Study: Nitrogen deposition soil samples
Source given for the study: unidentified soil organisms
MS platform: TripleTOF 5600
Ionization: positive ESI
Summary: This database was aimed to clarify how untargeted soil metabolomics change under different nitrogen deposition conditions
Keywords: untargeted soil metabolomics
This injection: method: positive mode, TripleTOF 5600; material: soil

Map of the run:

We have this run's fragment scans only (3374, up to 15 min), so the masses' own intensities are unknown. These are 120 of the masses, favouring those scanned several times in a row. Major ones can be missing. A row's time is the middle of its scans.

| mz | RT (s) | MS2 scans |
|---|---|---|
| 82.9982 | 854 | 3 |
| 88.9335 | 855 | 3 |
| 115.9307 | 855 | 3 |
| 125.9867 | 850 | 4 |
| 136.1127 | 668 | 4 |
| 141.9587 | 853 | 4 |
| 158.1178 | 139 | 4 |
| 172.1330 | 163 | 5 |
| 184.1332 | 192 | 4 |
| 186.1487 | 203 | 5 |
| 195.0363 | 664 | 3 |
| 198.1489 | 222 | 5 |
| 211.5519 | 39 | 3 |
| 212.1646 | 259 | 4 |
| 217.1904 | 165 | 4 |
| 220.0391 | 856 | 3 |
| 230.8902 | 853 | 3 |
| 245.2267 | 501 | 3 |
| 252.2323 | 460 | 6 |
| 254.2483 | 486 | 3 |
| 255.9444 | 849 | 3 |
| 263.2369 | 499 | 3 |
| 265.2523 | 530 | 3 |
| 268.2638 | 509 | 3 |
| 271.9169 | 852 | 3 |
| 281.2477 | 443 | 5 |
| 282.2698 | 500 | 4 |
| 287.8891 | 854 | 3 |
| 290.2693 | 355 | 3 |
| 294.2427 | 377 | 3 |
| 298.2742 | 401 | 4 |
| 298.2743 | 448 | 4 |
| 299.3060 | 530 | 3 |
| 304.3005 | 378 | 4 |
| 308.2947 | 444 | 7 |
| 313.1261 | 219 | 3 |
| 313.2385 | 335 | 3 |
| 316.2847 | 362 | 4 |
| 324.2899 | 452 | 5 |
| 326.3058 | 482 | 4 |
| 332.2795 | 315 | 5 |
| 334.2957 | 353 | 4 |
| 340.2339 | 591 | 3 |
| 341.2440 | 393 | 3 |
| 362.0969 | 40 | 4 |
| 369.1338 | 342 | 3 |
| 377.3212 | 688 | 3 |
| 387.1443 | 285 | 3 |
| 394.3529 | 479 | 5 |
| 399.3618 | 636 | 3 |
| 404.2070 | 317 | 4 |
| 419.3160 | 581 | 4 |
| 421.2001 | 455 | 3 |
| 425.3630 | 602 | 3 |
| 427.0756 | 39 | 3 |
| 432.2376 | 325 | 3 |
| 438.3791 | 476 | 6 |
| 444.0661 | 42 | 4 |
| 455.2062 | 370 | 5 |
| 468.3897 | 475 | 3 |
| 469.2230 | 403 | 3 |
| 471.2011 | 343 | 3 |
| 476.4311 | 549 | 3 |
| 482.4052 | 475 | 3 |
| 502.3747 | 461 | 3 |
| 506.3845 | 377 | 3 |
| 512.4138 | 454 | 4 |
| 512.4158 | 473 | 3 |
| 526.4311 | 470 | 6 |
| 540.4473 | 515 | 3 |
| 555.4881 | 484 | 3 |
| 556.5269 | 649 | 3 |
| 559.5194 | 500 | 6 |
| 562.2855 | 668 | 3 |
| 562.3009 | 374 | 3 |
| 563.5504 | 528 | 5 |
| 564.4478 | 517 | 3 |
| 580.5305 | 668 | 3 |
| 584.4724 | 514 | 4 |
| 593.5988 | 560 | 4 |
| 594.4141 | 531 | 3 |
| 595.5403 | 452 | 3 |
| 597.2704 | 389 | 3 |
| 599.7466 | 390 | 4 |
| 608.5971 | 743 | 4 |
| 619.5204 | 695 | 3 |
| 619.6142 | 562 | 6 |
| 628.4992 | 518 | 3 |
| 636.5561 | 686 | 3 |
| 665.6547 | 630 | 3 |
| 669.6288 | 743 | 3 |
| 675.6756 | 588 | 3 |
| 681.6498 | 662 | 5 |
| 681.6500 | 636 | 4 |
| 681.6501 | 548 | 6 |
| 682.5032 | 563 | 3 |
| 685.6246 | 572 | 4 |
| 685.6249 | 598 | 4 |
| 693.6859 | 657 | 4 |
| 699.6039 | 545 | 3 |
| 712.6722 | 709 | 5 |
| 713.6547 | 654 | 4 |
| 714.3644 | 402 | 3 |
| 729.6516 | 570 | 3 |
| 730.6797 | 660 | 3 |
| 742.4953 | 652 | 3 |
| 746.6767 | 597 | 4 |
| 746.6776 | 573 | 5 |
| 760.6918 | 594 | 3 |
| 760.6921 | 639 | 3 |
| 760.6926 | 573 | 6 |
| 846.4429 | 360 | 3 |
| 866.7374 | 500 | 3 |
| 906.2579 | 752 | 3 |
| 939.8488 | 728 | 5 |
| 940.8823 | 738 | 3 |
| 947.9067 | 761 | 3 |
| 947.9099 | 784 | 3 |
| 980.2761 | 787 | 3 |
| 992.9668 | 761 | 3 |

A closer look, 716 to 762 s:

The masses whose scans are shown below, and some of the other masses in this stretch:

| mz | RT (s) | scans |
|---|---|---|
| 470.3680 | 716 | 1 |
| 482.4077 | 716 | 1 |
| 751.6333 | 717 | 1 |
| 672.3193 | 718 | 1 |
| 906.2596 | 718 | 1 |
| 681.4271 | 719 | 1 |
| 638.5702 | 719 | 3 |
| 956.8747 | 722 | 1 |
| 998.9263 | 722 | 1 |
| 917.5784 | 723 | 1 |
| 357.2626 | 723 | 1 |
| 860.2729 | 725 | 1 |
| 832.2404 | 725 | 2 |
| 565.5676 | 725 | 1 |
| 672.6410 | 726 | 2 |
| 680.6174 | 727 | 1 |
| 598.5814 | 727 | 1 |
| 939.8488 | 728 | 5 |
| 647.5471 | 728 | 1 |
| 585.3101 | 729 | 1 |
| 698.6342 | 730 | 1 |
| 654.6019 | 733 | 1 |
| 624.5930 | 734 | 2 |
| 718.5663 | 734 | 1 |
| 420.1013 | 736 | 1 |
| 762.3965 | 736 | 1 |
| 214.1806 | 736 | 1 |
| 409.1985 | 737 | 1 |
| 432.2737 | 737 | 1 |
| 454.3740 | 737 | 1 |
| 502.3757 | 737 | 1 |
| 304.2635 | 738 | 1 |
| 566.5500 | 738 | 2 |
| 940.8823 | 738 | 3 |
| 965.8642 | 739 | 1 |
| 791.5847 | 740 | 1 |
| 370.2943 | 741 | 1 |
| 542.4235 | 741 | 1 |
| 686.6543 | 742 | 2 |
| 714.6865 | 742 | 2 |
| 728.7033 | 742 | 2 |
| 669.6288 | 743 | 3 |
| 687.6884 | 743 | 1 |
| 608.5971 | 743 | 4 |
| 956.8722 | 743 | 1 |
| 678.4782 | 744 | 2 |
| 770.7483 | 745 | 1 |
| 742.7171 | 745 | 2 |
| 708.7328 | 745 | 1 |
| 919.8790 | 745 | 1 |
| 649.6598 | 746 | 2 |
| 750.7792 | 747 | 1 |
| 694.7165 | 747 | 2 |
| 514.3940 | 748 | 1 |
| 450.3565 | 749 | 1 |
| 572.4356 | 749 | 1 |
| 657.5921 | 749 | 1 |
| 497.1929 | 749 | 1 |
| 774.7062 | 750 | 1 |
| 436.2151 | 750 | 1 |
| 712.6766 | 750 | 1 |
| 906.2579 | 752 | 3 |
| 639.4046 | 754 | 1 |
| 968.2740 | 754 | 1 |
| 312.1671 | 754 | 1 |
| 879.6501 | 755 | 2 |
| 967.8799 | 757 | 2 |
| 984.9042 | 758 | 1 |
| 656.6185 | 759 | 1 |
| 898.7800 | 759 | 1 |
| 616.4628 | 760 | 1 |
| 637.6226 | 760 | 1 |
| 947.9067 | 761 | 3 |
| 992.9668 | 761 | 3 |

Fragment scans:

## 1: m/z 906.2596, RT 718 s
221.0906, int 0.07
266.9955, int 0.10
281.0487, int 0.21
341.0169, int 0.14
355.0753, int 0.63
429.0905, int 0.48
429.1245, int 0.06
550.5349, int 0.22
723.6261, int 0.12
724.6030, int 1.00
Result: Reads as siloxane background ion.

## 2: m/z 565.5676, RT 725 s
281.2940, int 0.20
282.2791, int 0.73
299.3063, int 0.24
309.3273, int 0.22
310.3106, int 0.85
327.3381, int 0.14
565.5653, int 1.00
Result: [M+H]+ of C36H72N2O2; probably N-[2-(hexadecanoylamino)ethyl]octadecanamide, CCCCCCCCCCCCCCCCCC(=O)NCCNC(=O)CCCCCCCCCCCCCCC or a near isomer. Class: Fatty Acyls.
Peaks: m/z 565.5653 precursor; m/z 327.3381 C20H43N2O+; m/z 310.3106 C20H40NO+; m/z 309.3273 C20H41N2+; m/z 299.3063 C18H39N2O+; m/z 282.2791 C18H36NO+; m/z 281.2940 C18H37N2+

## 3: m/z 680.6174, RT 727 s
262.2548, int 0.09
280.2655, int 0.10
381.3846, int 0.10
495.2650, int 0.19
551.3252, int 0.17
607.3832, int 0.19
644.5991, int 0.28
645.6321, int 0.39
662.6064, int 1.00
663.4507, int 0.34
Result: Ion formula probably C42H82NO5+. Another ion of the same compound would help confirm this.
Peaks: m/z 662.6064 C42H80NO4+ loss of H2O; m/z 644.5991 C42H78NO3+ loss of 2 H2O; m/z 280.2655 C18H34NO+; m/z 262.2548 C18H32N+

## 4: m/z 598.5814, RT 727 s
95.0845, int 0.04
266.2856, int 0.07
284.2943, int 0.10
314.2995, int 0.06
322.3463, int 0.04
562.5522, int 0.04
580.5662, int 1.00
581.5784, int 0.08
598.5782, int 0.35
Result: Likely formula C37H75NO4 ([M+H]+, ion C37H76NO4+). Class: Sphingolipids.
Peaks: m/z 598.5782 precursor; m/z 580.5662 C37H74NO3+ loss of H2O; m/z 562.5522 C37H72NO2+ loss of 2 H2O; m/z 322.3463 C22H44N+; m/z 284.2943 C18H38NO+; m/z 266.2856 C18H36N+; m/z 95.0845 C7H11+

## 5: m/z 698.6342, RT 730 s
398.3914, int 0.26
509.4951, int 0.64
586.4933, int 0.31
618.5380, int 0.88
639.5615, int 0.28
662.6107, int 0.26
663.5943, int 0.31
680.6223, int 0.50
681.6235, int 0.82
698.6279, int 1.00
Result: Ion formula probably C42H84NO6+. A better scan would help confirm this.
Peaks: m/z 698.6279 precursor; m/z 680.6223 C42H82NO5+ loss of H2O; m/z 663.5943 C42H79O5+ loss of H2O + NH3; m/z 662.6107 C42H80NO4+ loss of 2 H2O; m/z 639.5615 C39H75O6+ loss of C3H9N; m/z 509.4951 C33H65O3+ loss of C9H19NO3

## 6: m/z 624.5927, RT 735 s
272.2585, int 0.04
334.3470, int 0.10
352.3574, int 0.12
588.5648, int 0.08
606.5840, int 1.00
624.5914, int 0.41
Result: Tentatively the lipid Cer 39:1;O3 (C39H77NO4, [M+H]+).
Peaks: m/z 624.5914 precursor; m/z 606.5840 C39H76NO3+ loss of H2O; m/z 352.3574 C23H46NO+; m/z 334.3470 C23H44N+; m/z 272.2585 C16H34NO2+

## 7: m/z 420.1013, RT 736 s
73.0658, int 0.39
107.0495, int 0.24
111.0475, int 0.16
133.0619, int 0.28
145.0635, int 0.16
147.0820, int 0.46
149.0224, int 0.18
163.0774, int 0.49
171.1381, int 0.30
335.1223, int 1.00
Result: Unassigned.

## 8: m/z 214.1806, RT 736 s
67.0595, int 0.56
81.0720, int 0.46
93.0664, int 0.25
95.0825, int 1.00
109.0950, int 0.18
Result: Ion formula C12H24NO2+; adduct and structure open.

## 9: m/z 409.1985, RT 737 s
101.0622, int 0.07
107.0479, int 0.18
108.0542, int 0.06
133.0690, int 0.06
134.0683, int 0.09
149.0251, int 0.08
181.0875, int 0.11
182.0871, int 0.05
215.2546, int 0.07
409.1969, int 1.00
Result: Ion formula C23H30NaO5+; adduct and structure open. Another ion of the same compound would help confirm this.

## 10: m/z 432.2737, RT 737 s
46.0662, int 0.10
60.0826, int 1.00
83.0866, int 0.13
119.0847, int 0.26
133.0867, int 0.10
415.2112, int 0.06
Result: Ion formula probably C25H38NO5+. Another ion of the same compound would help confirm this.

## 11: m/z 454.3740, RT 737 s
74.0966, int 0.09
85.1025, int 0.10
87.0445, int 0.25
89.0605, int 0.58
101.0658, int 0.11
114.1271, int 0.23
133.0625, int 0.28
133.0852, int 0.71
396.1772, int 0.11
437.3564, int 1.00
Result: Fragments with one fitting formula: 114.1271 C7H16N+, 89.0605 C4H9O2+, 87.0445 C4H7O2+, 85.1025 C6H13+, 74.0966 C4H12N+.

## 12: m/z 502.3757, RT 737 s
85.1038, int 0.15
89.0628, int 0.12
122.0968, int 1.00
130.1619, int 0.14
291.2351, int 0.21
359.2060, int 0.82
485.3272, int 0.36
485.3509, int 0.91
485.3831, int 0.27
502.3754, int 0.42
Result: Losses from the precursor: NH3 to 485.3509. Fragments with one fitting formula: 122.0968 C8H12N+.

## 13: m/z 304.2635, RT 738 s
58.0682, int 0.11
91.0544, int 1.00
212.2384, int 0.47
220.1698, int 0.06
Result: Ion formula probably C18H35NNaO+. Another ion of the same compound would help confirm this.
Peaks: m/z 212.2384 C14H30N+ loss of C4H5NaO; m/z 91.0544 C7H7+

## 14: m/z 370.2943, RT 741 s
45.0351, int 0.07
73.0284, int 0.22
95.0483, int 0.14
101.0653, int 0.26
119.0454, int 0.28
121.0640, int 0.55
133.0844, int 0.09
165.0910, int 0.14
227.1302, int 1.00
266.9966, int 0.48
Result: Ion formula probably C21H40NO4+.
Peaks: m/z 227.1302 C12H19O4+ loss of C9H21N; m/z 165.0910 C10H13O2+; m/z 121.0640 C8H9O+; m/z 95.0483 C6H7O+; m/z 73.0284 C3H5O2+

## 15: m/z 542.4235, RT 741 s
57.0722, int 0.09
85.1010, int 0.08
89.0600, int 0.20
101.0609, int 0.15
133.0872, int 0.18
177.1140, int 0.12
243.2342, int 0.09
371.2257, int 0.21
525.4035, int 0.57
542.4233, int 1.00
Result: Ion formula C27H60NO9+; adduct and structure open. Class: Organooxygen compounds.
Peaks: m/z 542.4233 precursor; m/z 525.4035 C27H57O9+ loss of NH3; m/z 371.2257 C16H35O9+ loss of C11H25N; m/z 243.2342 C15H31O2+; m/z 133.0872 C6H13O3+; m/z 101.0609 C5H9O2+; m/z 89.0600 C4H9O2+; m/z 85.1010 C6H13+

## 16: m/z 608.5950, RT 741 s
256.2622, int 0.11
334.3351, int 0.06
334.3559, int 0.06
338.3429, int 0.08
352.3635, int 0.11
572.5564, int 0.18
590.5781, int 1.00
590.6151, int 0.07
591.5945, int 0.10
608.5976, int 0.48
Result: Ion formula C39H78NO3+; adduct and structure open.

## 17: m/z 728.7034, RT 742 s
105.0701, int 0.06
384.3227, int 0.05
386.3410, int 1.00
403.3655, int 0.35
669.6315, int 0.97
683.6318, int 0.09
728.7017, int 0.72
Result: Losses from the precursor: C3H9N to 669.6315. Fragments with one fitting formula: 105.0701 C8H9+. Ranked ion formulas (unconfirmed): C47H90N3O2+ 0.47.

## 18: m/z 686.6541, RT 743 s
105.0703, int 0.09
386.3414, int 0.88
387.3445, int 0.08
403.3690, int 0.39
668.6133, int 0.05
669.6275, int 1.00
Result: Likely formula C44H80N2O2 ([M+NH4]+, ion C44H84N3O2+).
Chance of each structure for C44H80N2O2 [M+NH4]+: CCCCCCCCCCCCCCCCCC(=O)NCc1cccc(CNC(=O)CCCCCCCCCCCCCCCCC)c1, p=0.48; CCCCCCCCCCCCCCCCCC(=O)NCc1ccc(CNC(=O)CCCCCCCCCCCCCCCCC)cc1, p=0.03; none of these, p=0.49
Peaks: m/z 669.6275 C44H81N2O2+ loss of NH3; m/z 403.3690 C26H47N2O+; m/z 386.3414 C26H44NO+; m/z 105.0703 C8H9+

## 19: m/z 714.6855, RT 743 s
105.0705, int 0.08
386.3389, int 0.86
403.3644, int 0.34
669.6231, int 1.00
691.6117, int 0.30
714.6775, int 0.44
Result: Losses from the precursor: C2H7N to 669.6231. Fragments with one fitting formula: 105.0705 C8H9+.

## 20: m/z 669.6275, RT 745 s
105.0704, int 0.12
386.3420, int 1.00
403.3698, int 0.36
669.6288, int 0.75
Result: Elutes with scan 18, and the two masses fit one molecule, C44H80N2O2, as [M+NH4]+ there and [M+H]+ here. [M+H]+ of C44H80N2O2; a weak lead is CCCCCCCCCCCCCCCCCC(=O)NCc1cccc(CNC(=O)CCCCCCCCCCCCCCCCC)c1 or something close to it.
Peaks: m/z 669.6288 precursor; m/z 403.3698 C26H47N2O+; m/z 386.3420 C26H44NO+; m/z 105.0704 C8H9+

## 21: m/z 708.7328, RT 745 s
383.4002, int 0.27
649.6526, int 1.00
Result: Ranked ion formulas (unconfirmed): C50H94N+ 0.12.

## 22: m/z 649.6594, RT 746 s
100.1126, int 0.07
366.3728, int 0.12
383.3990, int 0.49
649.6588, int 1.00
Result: [M+H]+ of C42H84N2O2; a weak lead is N-[6-(octadecanoylamino)hexyl]octadecanamide, CCCCCCCCCCCCCCCCCC(=O)NCCCCCCNC(=O)CCCCCCCCCCCCCCCCC or something close to it. Class: Fatty Acyls.
Peaks: m/z 649.6588 precursor; m/z 383.3990 C24H51N2O+; m/z 366.3728 C24H48NO+; m/z 100.1126 C6H14N+

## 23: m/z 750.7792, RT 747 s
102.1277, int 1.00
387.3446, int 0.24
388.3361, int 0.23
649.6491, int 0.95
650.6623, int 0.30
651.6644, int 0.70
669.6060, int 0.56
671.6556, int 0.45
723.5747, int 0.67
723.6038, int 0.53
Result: Fragments with one fitting formula: 102.1277 C6H16N+. Ranked ion formulas (unconfirmed): C53H100N+ 0.09.

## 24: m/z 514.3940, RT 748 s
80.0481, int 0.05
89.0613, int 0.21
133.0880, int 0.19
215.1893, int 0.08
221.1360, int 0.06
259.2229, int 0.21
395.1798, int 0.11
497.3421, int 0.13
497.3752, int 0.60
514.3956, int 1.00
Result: Fragments with one fitting formula: 89.0613 C4H9O2+.

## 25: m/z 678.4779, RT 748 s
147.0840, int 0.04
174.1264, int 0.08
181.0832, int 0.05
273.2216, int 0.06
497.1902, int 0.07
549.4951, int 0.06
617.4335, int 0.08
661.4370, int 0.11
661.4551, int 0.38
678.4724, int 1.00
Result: Losses from the precursor: NH3 to 661.4551.

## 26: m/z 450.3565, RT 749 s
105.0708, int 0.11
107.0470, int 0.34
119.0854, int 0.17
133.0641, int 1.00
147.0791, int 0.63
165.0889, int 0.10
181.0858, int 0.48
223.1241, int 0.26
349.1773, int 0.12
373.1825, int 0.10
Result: Ion formula probably C27H48NO4+.
Peaks: m/z 181.0858 C10H13O3+; m/z 147.0791 C10H11O+; m/z 133.0641 C9H9O+; m/z 119.0854 C9H11+; m/z 105.0708 C8H9+

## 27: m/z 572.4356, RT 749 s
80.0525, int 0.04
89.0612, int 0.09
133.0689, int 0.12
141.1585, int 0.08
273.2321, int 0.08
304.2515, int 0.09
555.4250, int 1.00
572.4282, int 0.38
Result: Ion formula probably C28H62NO10+. A better scan would help confirm this. Much of the strong signal is not assigned to this ion.

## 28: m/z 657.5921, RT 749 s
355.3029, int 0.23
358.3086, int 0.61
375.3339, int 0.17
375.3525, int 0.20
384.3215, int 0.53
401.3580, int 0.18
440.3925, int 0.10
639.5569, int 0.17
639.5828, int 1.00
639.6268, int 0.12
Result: Likely formula C42H76N2O3 ([M+H]+, ion C42H77N2O3+). Class: Fatty Acyls.
Peaks: m/z 639.5828 C42H75N2O2+ loss of H2O; m/z 440.3925 C30H50NO+; m/z 375.3339 C24H43N2O+; m/z 358.3086 C24H40NO+; m/z 355.3029 C25H39O+

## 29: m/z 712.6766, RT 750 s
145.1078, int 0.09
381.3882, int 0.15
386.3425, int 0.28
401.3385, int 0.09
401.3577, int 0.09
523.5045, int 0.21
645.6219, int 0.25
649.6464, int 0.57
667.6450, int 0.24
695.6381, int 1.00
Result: Ranked ion formulas (unconfirmed): C44H90NO5+ 0.23.

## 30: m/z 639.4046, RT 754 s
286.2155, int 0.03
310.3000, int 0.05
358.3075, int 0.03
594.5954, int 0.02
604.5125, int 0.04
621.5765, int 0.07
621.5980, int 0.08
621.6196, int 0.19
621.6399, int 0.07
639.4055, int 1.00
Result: Ion formula probably C33H60NaO10+. Another ion of the same compound would help confirm this.

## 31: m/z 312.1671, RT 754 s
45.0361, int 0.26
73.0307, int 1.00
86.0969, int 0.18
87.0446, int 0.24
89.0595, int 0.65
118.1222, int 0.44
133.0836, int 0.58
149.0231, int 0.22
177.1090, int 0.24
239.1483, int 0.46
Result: Fragments with one fitting formula: 118.1222 C6H16NO+, 89.0595 C4H9O2+, 87.0446 C4H7O2+, 86.0969 C5H12N+.

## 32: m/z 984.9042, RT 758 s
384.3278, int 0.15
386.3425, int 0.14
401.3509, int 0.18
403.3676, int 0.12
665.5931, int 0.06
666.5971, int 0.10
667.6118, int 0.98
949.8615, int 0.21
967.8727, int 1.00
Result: Losses from the precursor: NH3 to 967.8727, H2O + NH3 to 949.8615.

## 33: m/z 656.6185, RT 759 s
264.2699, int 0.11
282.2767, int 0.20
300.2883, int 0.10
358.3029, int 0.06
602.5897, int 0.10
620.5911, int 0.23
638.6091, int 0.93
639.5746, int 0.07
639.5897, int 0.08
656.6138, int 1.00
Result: Tentatively the lipid Cer 40:0;O4 (C40H81NO5, [M+H]+).
Peaks: m/z 656.6138 precursor; m/z 639.5897 C40H79O5+ loss of NH3; m/z 638.6091 C40H80NO4+ loss of H2O; m/z 602.5897 C40H76NO2+ loss of 3 H2O; m/z 300.2883 C18H38NO2+; m/z 282.2767 C18H36NO+; m/z 264.2699 C18H34N+

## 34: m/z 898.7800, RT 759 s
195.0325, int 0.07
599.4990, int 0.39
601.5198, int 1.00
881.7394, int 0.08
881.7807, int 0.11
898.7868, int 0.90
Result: Likely formula C57H100O6 ([M+NH4]+, ion C57H104NO6+). Class: Glycerolipids.
Peaks: m/z 898.7868 precursor; m/z 601.5198 C39H69O4+; m/z 599.4990 C39H67O4+

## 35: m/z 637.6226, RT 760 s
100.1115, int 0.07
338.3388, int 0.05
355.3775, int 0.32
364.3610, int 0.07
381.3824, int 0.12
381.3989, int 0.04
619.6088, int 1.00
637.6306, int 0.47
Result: Likely formula C40H80N2O3 ([M+H]+, ion C40H81N2O3+). Class: Fatty Acyls.
Chance of each structure for C40H80N2O3 [M+H]+: CCCCCCCCCCCCCCCC(=O)NCCCCCCNC(=O)CCCCCCCCCCC(O)CCCCCC (in silico), p=0.06; CCCCCCCCCCCCCCCC(=O)NCCCCCCNC(=O)CC(O)CCCCCCCCCCCCCCC (in silico), p=0.04; none of these, p=0.90
Peaks: m/z 637.6306 precursor; m/z 619.6088 C40H79N2O2+ loss of H2O; m/z 381.3824 C24H49N2O+; m/z 364.3610 C24H46NO+; m/z 338.3388 C22H44NO+; m/z 100.1115 C6H14N+

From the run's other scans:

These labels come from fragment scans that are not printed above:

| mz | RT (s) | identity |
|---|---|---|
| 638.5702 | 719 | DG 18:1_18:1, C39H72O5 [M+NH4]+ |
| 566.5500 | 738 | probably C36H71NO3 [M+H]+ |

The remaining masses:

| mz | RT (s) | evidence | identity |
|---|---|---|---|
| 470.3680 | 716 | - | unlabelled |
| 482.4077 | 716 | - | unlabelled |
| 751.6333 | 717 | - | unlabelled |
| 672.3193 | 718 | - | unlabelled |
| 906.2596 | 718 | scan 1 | probably a siloxane background ion |
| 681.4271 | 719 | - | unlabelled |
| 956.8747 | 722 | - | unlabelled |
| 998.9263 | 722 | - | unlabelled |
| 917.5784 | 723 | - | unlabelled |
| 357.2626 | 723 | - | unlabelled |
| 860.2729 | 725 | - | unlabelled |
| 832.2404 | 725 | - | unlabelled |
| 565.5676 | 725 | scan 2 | likely N-[2-(hexadecanoylamino)ethyl]octadecanamide or an isomer, C36H72N2O2 [M+H]+, usually a lab contaminant |
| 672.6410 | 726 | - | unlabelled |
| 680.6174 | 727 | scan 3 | tentatively C42H82NO5+ |
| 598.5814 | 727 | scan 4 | probably C37H75NO4 [M+H]+ |
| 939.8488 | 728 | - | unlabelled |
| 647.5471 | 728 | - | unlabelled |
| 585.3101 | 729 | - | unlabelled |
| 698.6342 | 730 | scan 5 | tentatively C42H84NO6+ |
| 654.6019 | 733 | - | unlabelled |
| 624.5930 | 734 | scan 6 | tentatively Cer 39:1;O3, C39H77NO4 [M+H]+ |
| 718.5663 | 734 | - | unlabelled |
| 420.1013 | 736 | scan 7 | unlabelled |
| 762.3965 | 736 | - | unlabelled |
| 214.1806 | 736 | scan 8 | probably C12H24NO2+ |
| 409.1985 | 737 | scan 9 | probably C23H30NaO5+ |
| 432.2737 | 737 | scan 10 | tentatively C25H38NO5+ |
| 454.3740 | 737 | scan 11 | unlabelled |
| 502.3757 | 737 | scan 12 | unlabelled |
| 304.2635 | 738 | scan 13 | tentatively C18H35NNaO+ |
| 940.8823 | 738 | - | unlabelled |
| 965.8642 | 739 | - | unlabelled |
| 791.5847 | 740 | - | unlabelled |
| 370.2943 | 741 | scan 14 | tentatively C21H40NO4+ |
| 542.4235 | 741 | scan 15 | C27H60NO9+ |
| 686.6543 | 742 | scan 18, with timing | probably [M+NH4]+ of the molecule that gives 669.6288 (C44H80N2O2), usually a lab contaminant |
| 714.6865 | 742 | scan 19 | unlabelled |
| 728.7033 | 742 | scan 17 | unlabelled |
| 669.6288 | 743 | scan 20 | tentatively CCCCCCCCCCCCCCCCCC(=O)NCc1cccc(CNC(=O)CCCCCCCCCCCCCCCCC)c1 or an isomer, C44H80N2O2 [M+H]+, usually a lab contaminant |
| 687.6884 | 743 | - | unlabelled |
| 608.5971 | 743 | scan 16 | probably C39H78NO3+ |
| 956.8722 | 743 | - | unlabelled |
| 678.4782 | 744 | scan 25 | unlabelled |
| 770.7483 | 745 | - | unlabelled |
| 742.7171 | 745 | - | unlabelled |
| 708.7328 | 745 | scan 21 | unlabelled |
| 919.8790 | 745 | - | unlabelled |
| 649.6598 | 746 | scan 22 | tentatively N-[6-(octadecanoylamino)hexyl]octadecanamide or an isomer, C42H84N2O2 [M+H]+, usually a lab contaminant |
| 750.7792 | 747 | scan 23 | unlabelled |
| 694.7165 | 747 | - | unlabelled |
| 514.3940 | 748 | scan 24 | unlabelled |
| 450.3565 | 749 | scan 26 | tentatively C27H48NO4+ |
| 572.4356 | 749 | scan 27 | tentatively C28H62NO10+ (the spectrum may be mixed) |
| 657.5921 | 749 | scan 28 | probably C42H76N2O3 [M+H]+ |
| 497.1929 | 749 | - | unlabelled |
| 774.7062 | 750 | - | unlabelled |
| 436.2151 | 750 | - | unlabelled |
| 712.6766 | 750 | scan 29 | unlabelled |
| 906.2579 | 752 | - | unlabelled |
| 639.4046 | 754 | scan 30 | tentatively C33H60NaO10+ |
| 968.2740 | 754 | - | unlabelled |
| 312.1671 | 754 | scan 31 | unlabelled |
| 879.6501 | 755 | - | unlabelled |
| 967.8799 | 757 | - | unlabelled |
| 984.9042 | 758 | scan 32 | unlabelled |
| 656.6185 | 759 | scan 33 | tentatively Cer 40:0;O4, C40H81NO5 [M+H]+ |
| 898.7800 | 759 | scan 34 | probably C57H100O6 [M+NH4]+ |
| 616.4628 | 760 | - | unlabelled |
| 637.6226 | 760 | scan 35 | probably C40H80N2O3 [M+H]+ |
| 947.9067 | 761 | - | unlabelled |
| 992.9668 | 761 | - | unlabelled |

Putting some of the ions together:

- At 743 s, 2 masses probably come from one molecule, tentatively CCCCCCCCCCCCCCCCCC(=O)NCc1cccc(CNC(=O)CCCCCCCCCCCCCCCCC)c1 or an isomer (C44H80N2O2), usually a lab contaminant: 669.6288 [M+H]+ and 686.6543 [M+NH4]+.